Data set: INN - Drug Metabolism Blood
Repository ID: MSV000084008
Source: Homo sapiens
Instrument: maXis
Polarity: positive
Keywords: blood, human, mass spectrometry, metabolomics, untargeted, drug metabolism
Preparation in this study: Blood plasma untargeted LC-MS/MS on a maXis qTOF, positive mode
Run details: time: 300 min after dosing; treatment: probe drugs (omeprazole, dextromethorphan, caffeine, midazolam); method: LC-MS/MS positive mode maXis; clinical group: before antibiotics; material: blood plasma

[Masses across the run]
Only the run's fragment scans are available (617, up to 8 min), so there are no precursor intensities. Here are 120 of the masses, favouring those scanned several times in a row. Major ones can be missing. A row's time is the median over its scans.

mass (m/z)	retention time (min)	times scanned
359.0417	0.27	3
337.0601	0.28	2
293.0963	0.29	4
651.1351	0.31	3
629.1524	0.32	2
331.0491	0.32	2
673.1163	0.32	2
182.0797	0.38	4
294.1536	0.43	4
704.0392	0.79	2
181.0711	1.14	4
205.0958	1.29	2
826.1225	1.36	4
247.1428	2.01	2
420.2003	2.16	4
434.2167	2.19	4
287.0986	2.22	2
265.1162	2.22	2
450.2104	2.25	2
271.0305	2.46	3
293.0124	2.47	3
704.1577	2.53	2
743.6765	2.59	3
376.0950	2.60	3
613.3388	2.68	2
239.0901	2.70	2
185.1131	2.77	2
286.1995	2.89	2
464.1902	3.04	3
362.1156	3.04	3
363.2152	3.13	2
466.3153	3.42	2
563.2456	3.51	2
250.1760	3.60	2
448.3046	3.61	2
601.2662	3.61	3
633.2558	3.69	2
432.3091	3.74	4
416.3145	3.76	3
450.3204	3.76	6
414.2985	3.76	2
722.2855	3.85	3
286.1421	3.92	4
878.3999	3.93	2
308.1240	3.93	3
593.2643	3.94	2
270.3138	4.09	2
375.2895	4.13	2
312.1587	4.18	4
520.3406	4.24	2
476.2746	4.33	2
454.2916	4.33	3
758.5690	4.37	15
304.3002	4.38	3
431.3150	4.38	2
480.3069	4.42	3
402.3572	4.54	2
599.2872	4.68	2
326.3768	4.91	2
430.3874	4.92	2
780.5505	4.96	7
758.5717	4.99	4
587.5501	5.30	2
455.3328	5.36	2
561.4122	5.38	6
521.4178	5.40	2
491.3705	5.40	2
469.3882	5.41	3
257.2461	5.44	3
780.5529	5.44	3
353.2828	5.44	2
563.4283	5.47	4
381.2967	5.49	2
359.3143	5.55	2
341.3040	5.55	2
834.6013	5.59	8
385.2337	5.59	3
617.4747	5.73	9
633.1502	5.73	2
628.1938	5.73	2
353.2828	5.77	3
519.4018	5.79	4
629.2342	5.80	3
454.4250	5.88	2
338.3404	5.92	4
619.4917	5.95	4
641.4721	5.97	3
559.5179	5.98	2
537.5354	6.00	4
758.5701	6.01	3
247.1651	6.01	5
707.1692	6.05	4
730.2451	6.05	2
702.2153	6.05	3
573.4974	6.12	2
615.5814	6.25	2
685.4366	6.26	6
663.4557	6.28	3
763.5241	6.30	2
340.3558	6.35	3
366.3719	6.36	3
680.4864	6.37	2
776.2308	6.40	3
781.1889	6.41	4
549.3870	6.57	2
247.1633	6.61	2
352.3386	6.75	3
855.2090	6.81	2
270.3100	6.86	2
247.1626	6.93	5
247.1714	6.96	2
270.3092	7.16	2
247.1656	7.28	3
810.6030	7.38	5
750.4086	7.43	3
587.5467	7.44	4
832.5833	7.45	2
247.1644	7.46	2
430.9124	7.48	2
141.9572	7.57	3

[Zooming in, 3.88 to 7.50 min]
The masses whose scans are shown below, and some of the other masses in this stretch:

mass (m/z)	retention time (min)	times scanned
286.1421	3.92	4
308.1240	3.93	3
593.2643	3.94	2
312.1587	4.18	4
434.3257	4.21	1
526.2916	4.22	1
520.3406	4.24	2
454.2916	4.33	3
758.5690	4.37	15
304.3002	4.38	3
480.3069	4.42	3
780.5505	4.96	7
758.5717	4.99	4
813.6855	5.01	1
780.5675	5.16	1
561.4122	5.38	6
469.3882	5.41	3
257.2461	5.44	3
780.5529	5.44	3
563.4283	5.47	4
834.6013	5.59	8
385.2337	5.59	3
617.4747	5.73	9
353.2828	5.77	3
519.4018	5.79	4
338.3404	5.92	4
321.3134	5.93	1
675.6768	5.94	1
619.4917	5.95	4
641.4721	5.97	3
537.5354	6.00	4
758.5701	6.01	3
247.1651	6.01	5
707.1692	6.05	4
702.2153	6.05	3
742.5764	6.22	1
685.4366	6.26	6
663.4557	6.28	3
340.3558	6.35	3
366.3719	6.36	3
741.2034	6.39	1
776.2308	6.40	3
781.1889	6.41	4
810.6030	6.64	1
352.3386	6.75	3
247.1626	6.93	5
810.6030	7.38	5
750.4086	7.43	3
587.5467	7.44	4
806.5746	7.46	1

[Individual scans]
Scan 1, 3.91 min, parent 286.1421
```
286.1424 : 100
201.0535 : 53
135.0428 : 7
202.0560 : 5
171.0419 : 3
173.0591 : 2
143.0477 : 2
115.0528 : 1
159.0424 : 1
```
[M+H]+, C17H19NO3, O=C(C=CC=Cc1ccc2c(c1)OCO2)N1CCCCC1, Piperine [level 2]. Class: Alkaloids and derivatives.
Fragment ions: 115.0528 = C9H7+ (loss of C8H13NO3); 135.0428 = C8H7O2+ (loss of C9H13NO); 143.0477 = C10H7O+ (loss of C7H13NO2); 159.0424 = C10H7O2+ (loss of C7H13NO); 171.0419 = C11H7O2+ (loss of C6H13NO); 173.0591 = C11H9O2+ (*C=CC=Cc1ccc2c(c1)OCO2); 201.0535 = C12H9O3+ (*C(=O)C=CC=Cc1ccc2c(c1)OCO2); 286.1424 = C17H20NO3+ precursor

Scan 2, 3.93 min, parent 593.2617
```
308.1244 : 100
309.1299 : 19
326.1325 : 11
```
Composition C34H38N2NaO6+; not identified further. Confidence 0.96.

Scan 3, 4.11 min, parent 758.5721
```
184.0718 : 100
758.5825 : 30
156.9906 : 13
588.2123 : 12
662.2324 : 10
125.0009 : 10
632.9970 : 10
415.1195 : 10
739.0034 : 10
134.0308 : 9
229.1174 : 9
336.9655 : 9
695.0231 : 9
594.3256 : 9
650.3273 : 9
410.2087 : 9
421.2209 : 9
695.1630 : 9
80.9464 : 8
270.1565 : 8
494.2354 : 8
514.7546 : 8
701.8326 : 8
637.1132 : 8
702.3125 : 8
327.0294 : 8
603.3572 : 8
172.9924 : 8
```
PC 34:2, C42H80NO8P, [M+H]+; phosphatidylcholine by its class-specific fragments. Only the total of carbons and double bonds is known.
Fragment ions: 184.0718 = C5H15NO4P+; 229.1174 = C8H22O5P+

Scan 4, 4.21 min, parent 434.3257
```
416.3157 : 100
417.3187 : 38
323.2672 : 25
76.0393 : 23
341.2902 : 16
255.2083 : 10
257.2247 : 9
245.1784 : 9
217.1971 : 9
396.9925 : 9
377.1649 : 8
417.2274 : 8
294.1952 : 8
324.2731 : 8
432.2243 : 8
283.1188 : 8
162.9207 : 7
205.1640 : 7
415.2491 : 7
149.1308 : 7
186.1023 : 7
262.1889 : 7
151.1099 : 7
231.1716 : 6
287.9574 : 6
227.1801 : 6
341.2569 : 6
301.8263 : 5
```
C26H43NO4, [M+H]+: Glycolithocholic acid or an isomer (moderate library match). CC(CCC(=O)NCC(=O)O)C1CCC2C3CCC4CC(O)CCC4(C)C3CCC12C. Belongs to Steroids and steroid derivatives.
Fragment ions: 76.0393 = C2H6NO2+; 323.2672 = C24H35+; 416.3157 = C26H42NO3+ (loss of H2O)

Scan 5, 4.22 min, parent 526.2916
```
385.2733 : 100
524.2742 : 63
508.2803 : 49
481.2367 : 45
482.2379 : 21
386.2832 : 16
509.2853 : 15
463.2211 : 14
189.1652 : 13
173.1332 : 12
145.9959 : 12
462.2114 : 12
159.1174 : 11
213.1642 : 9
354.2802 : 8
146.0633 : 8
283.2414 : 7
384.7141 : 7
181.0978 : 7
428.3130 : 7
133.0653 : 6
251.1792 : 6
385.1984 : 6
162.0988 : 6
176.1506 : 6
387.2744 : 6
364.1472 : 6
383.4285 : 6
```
[M+H]+ of LPE 22:6, C27H44NO7P (rule-based lipid annotation). Double-bond position and branching are not determined.
Fragment ions: 133.0653 = C9H9O+; 159.1174 = C12H15+; 213.1642 = C16H21+; 251.1792 = C19H23+; 283.2414 = C21H31+; 354.2802 = C24H36NO+ (loss of C3H9O6P); 364.1472 = C15H27NO7P+ (loss of C12H18); 385.2733 = C25H37O3+ (loss of C2H8NO4P); 428.3130 = C27H42NO3+ (loss of H3PO4); 463.2211 = C25H36O6P+; 481.2367 = C25H38O7P+ (loss of C2H7N); 508.2803 = C27H43NO6P+ (loss of H2O)

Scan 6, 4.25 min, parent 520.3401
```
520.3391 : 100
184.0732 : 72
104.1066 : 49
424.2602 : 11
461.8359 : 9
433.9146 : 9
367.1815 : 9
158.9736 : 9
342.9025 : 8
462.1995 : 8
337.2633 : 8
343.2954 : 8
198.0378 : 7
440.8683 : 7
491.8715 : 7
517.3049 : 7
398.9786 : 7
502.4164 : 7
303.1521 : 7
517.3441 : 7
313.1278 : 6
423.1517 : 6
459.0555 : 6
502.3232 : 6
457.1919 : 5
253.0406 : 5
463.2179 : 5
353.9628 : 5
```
[M+H]+ of LPC 18:2, C26H50NO7P (rule-based lipid annotation).
Fragment ions: 104.1066 = C5H14NO+; 303.1521 = C11H28O7P+; 343.2954 = C24H39O+; 367.1815 = C16H32O7P+ (loss of C10H19N); 424.2602 = C23H39NO4P+; 502.3232 = C26H49NO6P+ (loss of H2O); 520.3391 = C26H51NO7P+ precursor

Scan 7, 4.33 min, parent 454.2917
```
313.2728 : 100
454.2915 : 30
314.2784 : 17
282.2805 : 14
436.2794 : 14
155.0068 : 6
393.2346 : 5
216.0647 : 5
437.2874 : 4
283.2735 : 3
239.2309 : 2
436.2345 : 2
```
LPE 16:0, C21H44NO7P, [M+H]+; lysophosphatidylethanolamine by its class-specific fragments.
Fragment ions: 313.2728 = C19H37O3+ (loss of C2H8NO4P); 393.2346 = C19H38O6P+ (loss of C2H7NO); 436.2794 = C21H43NO6P+ (loss of H2O); 454.2915 = C21H45NO7P+ precursor

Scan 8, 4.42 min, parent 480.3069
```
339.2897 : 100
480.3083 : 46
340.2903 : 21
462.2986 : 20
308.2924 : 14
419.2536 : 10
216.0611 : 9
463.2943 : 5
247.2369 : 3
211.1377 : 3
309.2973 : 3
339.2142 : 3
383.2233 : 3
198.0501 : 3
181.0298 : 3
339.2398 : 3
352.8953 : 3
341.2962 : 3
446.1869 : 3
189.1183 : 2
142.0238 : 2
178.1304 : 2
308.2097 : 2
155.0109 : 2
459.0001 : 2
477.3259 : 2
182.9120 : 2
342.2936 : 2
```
[M+H]+ of LPE 18:1, C23H46NO7P (rule-based lipid annotation). The chain is known only by its carbons and double bonds.
Fragment ions: 216.0611 = C5H15NO6P+; 308.2924 = C20H38NO+ (loss of C3H9O6P); 339.2897 = C21H39O3+ (loss of C2H8NO4P); 419.2536 = C21H40O6P+ (loss of C2H7NO); 462.2986 = C23H45NO6P+ (loss of H2O); 480.3083 = C23H47NO7P+ precursor

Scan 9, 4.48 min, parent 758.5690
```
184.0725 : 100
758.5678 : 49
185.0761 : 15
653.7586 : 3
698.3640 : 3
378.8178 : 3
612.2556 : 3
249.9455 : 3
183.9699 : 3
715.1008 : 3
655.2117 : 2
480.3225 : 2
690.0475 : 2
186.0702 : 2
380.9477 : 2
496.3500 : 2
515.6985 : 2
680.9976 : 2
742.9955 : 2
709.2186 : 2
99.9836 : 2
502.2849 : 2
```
phosphatidylcholine; PC 34:2; C42H80NO8P; [M+H]+. Only the total of carbons and double bonds is known.

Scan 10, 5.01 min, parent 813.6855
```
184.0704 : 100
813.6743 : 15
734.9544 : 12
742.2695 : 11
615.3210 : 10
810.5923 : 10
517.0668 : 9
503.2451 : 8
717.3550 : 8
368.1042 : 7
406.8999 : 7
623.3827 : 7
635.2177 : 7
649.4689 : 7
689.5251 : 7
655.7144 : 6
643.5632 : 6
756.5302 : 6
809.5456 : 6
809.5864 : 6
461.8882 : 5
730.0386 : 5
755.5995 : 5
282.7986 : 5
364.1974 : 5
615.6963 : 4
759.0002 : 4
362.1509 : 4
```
Lipid: SM 42:2;O2 (C47H93N2O6P, [M+H]+). Only the total of carbons and double bonds is known.
Fragment ions: 184.0704 = C5H15NO4P+; 755.5995 = C43H84N2O6P+ (loss of C4H10); 813.6743 = C47H94N2O6P+ precursor

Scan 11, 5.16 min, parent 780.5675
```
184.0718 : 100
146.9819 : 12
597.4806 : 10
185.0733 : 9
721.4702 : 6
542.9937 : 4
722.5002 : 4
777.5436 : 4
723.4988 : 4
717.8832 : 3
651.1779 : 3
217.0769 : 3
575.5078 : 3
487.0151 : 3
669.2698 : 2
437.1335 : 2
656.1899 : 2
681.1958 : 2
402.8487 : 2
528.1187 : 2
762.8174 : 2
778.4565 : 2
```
Best ion formula, uncertain: C43H84KNO6P+. This ion alone may not settle the call. Confidence 0.82.

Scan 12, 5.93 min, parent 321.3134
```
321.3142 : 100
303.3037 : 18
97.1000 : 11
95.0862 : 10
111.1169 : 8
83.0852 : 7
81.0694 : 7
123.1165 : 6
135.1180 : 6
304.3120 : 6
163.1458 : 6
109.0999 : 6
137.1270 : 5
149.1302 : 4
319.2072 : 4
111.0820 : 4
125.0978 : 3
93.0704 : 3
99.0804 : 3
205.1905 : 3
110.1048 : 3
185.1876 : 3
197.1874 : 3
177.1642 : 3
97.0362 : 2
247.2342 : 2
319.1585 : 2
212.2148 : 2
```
Composition C22H41O+; not identified further. Confidence 1.00. Class: Fatty Acyls.
Fragment ions: 81.0694 = C6H9+; 83.0852 = C6H11+; 93.0704 = C7H9+; 95.0862 = C7H11+; 97.1000 = C7H13+; 99.0804 = C6H11O+; 109.0999 = C8H13+; 111.1169 = C8H15+; 123.1165 = C9H15+ (loss of C13H26O); 149.1302 = C11H17+ (loss of C11H24O); 163.1458 = C12H19+ (loss of C10H22O); 177.1642 = C13H21+ (loss of C9H20O); 185.1876 = C12H25O+ (loss of C10H16); 197.1874 = C13H25O+ (loss of C9H16); 303.3037 = C22H39+ (loss of H2O); 321.3142 = C22H41O+ precursor

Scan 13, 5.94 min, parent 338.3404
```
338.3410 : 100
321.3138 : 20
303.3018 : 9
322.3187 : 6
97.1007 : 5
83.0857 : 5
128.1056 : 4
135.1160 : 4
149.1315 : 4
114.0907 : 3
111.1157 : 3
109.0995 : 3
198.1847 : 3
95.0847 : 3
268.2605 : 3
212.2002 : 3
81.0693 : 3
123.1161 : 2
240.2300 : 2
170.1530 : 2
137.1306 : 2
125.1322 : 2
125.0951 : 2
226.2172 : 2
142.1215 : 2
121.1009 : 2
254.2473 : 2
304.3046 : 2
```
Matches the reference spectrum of FA 22:1 amide: C22H43NO, ion [M+H]+. Compound class: fatty acid amide.
Fragment ions: 81.0693 = C6H9+; 83.0857 = C6H11+; 95.0847 = C7H11+; 97.1007 = C7H13+; 109.0995 = C8H13+; 111.1157 = C8H15+; 114.0907 = C6H12NO+; 121.1009 = C9H13+; 123.1161 = C9H15+; 125.0951 = C8H13O+; 125.1322 = C9H17+; 128.1056 = C7H14NO+; 135.1160 = C10H15+; 137.1306 = C10H17+; 142.1215 = C8H16NO+ (loss of C14H28); 149.1315 = C11H17+; 170.1530 = C10H20NO+ (loss of C12H24); 198.1847 = C12H24NO+ (loss of C10H20); 212.2002 = C13H26NO+ (loss of C9H18); 226.2172 = C14H28NO+ (loss of C8H16); 240.2300 = C15H30NO+ (loss of C7H14); 254.2473 = C16H32NO+ (loss of C6H12); 303.3018 = C22H39+ (loss of H2O + NH3); 321.3138 = C22H41O+ (loss of NH3); 338.3410 = C22H44NO+ precursor

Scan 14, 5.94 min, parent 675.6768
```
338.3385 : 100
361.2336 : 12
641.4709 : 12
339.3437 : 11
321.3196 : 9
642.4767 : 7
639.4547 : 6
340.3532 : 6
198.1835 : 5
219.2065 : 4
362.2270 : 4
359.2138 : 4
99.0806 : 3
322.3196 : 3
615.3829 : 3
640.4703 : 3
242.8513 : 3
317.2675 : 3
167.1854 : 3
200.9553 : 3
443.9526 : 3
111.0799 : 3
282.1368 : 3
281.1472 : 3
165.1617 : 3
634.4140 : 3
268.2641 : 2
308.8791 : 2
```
Comes out with scan 13, and together they fit one molecule, C22H43NO, as [M+H]+ there and [2M+H]+ here. The ion is then C44H87N2O2+.
Fragment ions: 198.1835 = C12H24NO+; 338.3385 = C22H44NO+; 340.3532 = C22H46NO+

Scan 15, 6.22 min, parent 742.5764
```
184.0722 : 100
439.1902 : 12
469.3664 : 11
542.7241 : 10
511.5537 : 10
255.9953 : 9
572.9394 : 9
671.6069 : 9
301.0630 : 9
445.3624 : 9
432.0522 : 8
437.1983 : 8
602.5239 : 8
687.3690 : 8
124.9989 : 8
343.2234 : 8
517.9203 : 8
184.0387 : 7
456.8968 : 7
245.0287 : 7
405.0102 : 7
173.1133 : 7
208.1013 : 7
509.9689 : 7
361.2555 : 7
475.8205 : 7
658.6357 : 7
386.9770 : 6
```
ether phosphatidylcholine; PC O-34:3; C42H80NO7P; [M+H]+. Sum composition; the individual chains are not resolved.
Fragment ions: 124.9989 = C2H6O4P+; 184.0387 = C11H6NO2+; 445.3624 = C29H49O3+; 469.3664 = C24H54O6P+

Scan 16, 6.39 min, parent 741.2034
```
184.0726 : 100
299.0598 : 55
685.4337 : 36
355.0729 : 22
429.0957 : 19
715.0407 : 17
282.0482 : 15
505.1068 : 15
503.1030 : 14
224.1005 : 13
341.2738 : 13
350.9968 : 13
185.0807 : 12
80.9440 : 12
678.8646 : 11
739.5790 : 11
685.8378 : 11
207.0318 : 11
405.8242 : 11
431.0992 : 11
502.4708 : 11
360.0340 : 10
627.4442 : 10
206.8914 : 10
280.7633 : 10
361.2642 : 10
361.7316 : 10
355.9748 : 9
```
Reads as siloxane background ion. A better scan would help confirm this. Confidence 0.75.

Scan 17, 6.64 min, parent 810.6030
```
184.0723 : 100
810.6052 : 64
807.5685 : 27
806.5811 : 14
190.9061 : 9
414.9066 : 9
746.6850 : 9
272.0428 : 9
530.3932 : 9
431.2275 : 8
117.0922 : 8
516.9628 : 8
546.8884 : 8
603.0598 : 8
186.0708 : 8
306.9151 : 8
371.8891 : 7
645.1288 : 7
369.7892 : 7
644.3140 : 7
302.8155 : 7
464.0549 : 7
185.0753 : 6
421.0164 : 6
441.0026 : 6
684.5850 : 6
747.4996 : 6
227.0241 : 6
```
phosphatidylcholine; PC 38:4; C46H84NO8P; [M+H]+.
Fragment ions: 272.0428 = C14H11NO3P+; 530.3932 = C29H57NO5P+

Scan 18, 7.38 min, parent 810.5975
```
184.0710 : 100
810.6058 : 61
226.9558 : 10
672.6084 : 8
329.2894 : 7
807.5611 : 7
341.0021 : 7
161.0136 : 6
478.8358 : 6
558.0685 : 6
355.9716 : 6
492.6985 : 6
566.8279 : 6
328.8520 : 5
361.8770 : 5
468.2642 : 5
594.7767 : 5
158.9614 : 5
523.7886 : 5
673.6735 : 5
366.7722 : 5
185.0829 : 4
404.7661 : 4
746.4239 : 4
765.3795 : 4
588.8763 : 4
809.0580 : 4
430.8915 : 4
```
Lipid: PC 38:4 (C46H84NO8P, [M+H]+).
Fragment ions: 184.0710 = C5H15NO4P+; 468.2642 = C21H43NO8P+

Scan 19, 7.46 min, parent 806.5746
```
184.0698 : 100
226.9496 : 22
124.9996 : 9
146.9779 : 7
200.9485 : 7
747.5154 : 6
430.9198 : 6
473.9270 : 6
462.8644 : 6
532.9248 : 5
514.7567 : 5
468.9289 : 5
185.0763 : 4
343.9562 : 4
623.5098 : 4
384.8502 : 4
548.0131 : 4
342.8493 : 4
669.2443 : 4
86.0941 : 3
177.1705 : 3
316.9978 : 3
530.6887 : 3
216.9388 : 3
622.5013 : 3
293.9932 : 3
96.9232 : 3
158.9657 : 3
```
Probably PC 38:6, C46H80NO8P, as [M+H]+. Confidence 0.74.
Fragment ions: 124.9996 = C2H6O4P+; 184.0698 = C5H15NO4P+

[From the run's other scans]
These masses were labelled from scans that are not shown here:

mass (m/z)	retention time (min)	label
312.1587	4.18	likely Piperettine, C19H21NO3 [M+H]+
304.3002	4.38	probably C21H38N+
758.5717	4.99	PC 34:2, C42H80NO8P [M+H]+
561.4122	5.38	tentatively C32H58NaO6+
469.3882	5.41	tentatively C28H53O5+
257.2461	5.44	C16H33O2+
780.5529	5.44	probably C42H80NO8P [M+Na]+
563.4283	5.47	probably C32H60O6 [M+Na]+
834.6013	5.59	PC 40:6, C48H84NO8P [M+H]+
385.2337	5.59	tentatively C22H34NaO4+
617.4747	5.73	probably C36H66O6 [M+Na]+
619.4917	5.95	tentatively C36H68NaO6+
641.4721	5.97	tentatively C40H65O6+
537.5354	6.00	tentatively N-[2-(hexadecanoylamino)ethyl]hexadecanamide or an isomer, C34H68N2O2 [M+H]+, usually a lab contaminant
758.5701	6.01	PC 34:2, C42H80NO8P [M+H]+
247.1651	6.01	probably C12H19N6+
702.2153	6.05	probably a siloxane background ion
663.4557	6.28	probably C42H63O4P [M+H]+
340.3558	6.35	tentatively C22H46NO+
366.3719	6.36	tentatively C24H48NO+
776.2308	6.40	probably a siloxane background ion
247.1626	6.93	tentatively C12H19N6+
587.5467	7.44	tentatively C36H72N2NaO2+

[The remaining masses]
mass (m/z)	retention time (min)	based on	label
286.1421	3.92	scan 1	putatively Piperine, C17H19NO3 [M+H]+
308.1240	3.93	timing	probably [M+Na]+ of the molecule that gives 286.1421 (putatively Piperine)
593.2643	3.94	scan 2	C34H38N2NaO6+
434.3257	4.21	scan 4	tentatively Glycolithocholic acid or an isomer, C26H43NO4 [M+H]+
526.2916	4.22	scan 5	LPE 22:6, C27H44NO7P [M+H]+
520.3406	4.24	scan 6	LPC 18:2, C26H50NO7P [M+H]+
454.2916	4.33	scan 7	LPE 16:0, C21H44NO7P [M+H]+
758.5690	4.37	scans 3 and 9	PC 34:2, C42H80NO8P [M+H]+
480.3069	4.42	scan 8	LPE 18:1, C23H46NO7P [M+H]+
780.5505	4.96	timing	probably [M+Na]+ of the molecule that gives 758.5717 (PC 34:2)
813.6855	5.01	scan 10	SM 42:2;O2, C47H93N2O6P [M+H]+
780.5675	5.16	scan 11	tentatively C43H84KNO6P+
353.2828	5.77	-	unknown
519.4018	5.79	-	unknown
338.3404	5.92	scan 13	putatively FA 22:1 amide, C22H43NO [M+H]+, usually a lab contaminant
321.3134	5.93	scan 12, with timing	probably [M+H-NH3]+ of the molecule that gives 338.3404 (putatively FA 22:1 amide), usually a lab contaminant
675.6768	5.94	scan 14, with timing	probably [2M+H]+ of the molecule that gives 338.3404 (putatively FA 22:1 amide), usually a lab contaminant
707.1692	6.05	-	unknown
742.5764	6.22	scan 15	PC O-34:3, C42H80NO7P [M+H]+
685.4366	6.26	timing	probably [M+Na]+ of the molecule that gives 663.4557 (C42H63O4P)
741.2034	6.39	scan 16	probably a siloxane background ion
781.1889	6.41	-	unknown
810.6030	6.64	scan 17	PC 38:4, C46H84NO8P [M+H]+
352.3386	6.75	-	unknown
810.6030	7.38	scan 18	PC 38:4, C46H84NO8P [M+H]+
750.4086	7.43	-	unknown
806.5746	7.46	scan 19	likely PC 38:6, C46H80NO8P [M+H]+

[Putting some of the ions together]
- At 3.92 min, 2 masses probably come from one molecule, putatively Piperine (C17H19NO3): 286.1421 [M+H]+ and 308.1240 [M+Na]+.
- At 4.99 min, 2 masses probably come from one molecule, PC 34:2 (C42H80NO8P): 758.5717 [M+H]+ and 780.5505 [M+Na]+.
- At 5.92 min, 3 masses probably come from one molecule, putatively FA 22:1 amide (C22H43NO), usually a lab contaminant: 338.3404 [M+H]+, 675.6768 [2M+H]+ and 321.3134 [M+H-NH3]+.
- At 6.28 min, 2 masses probably come from one molecule, C42H63O4P: 663.4557 [M+H]+ and 685.4366 [M+Na]+.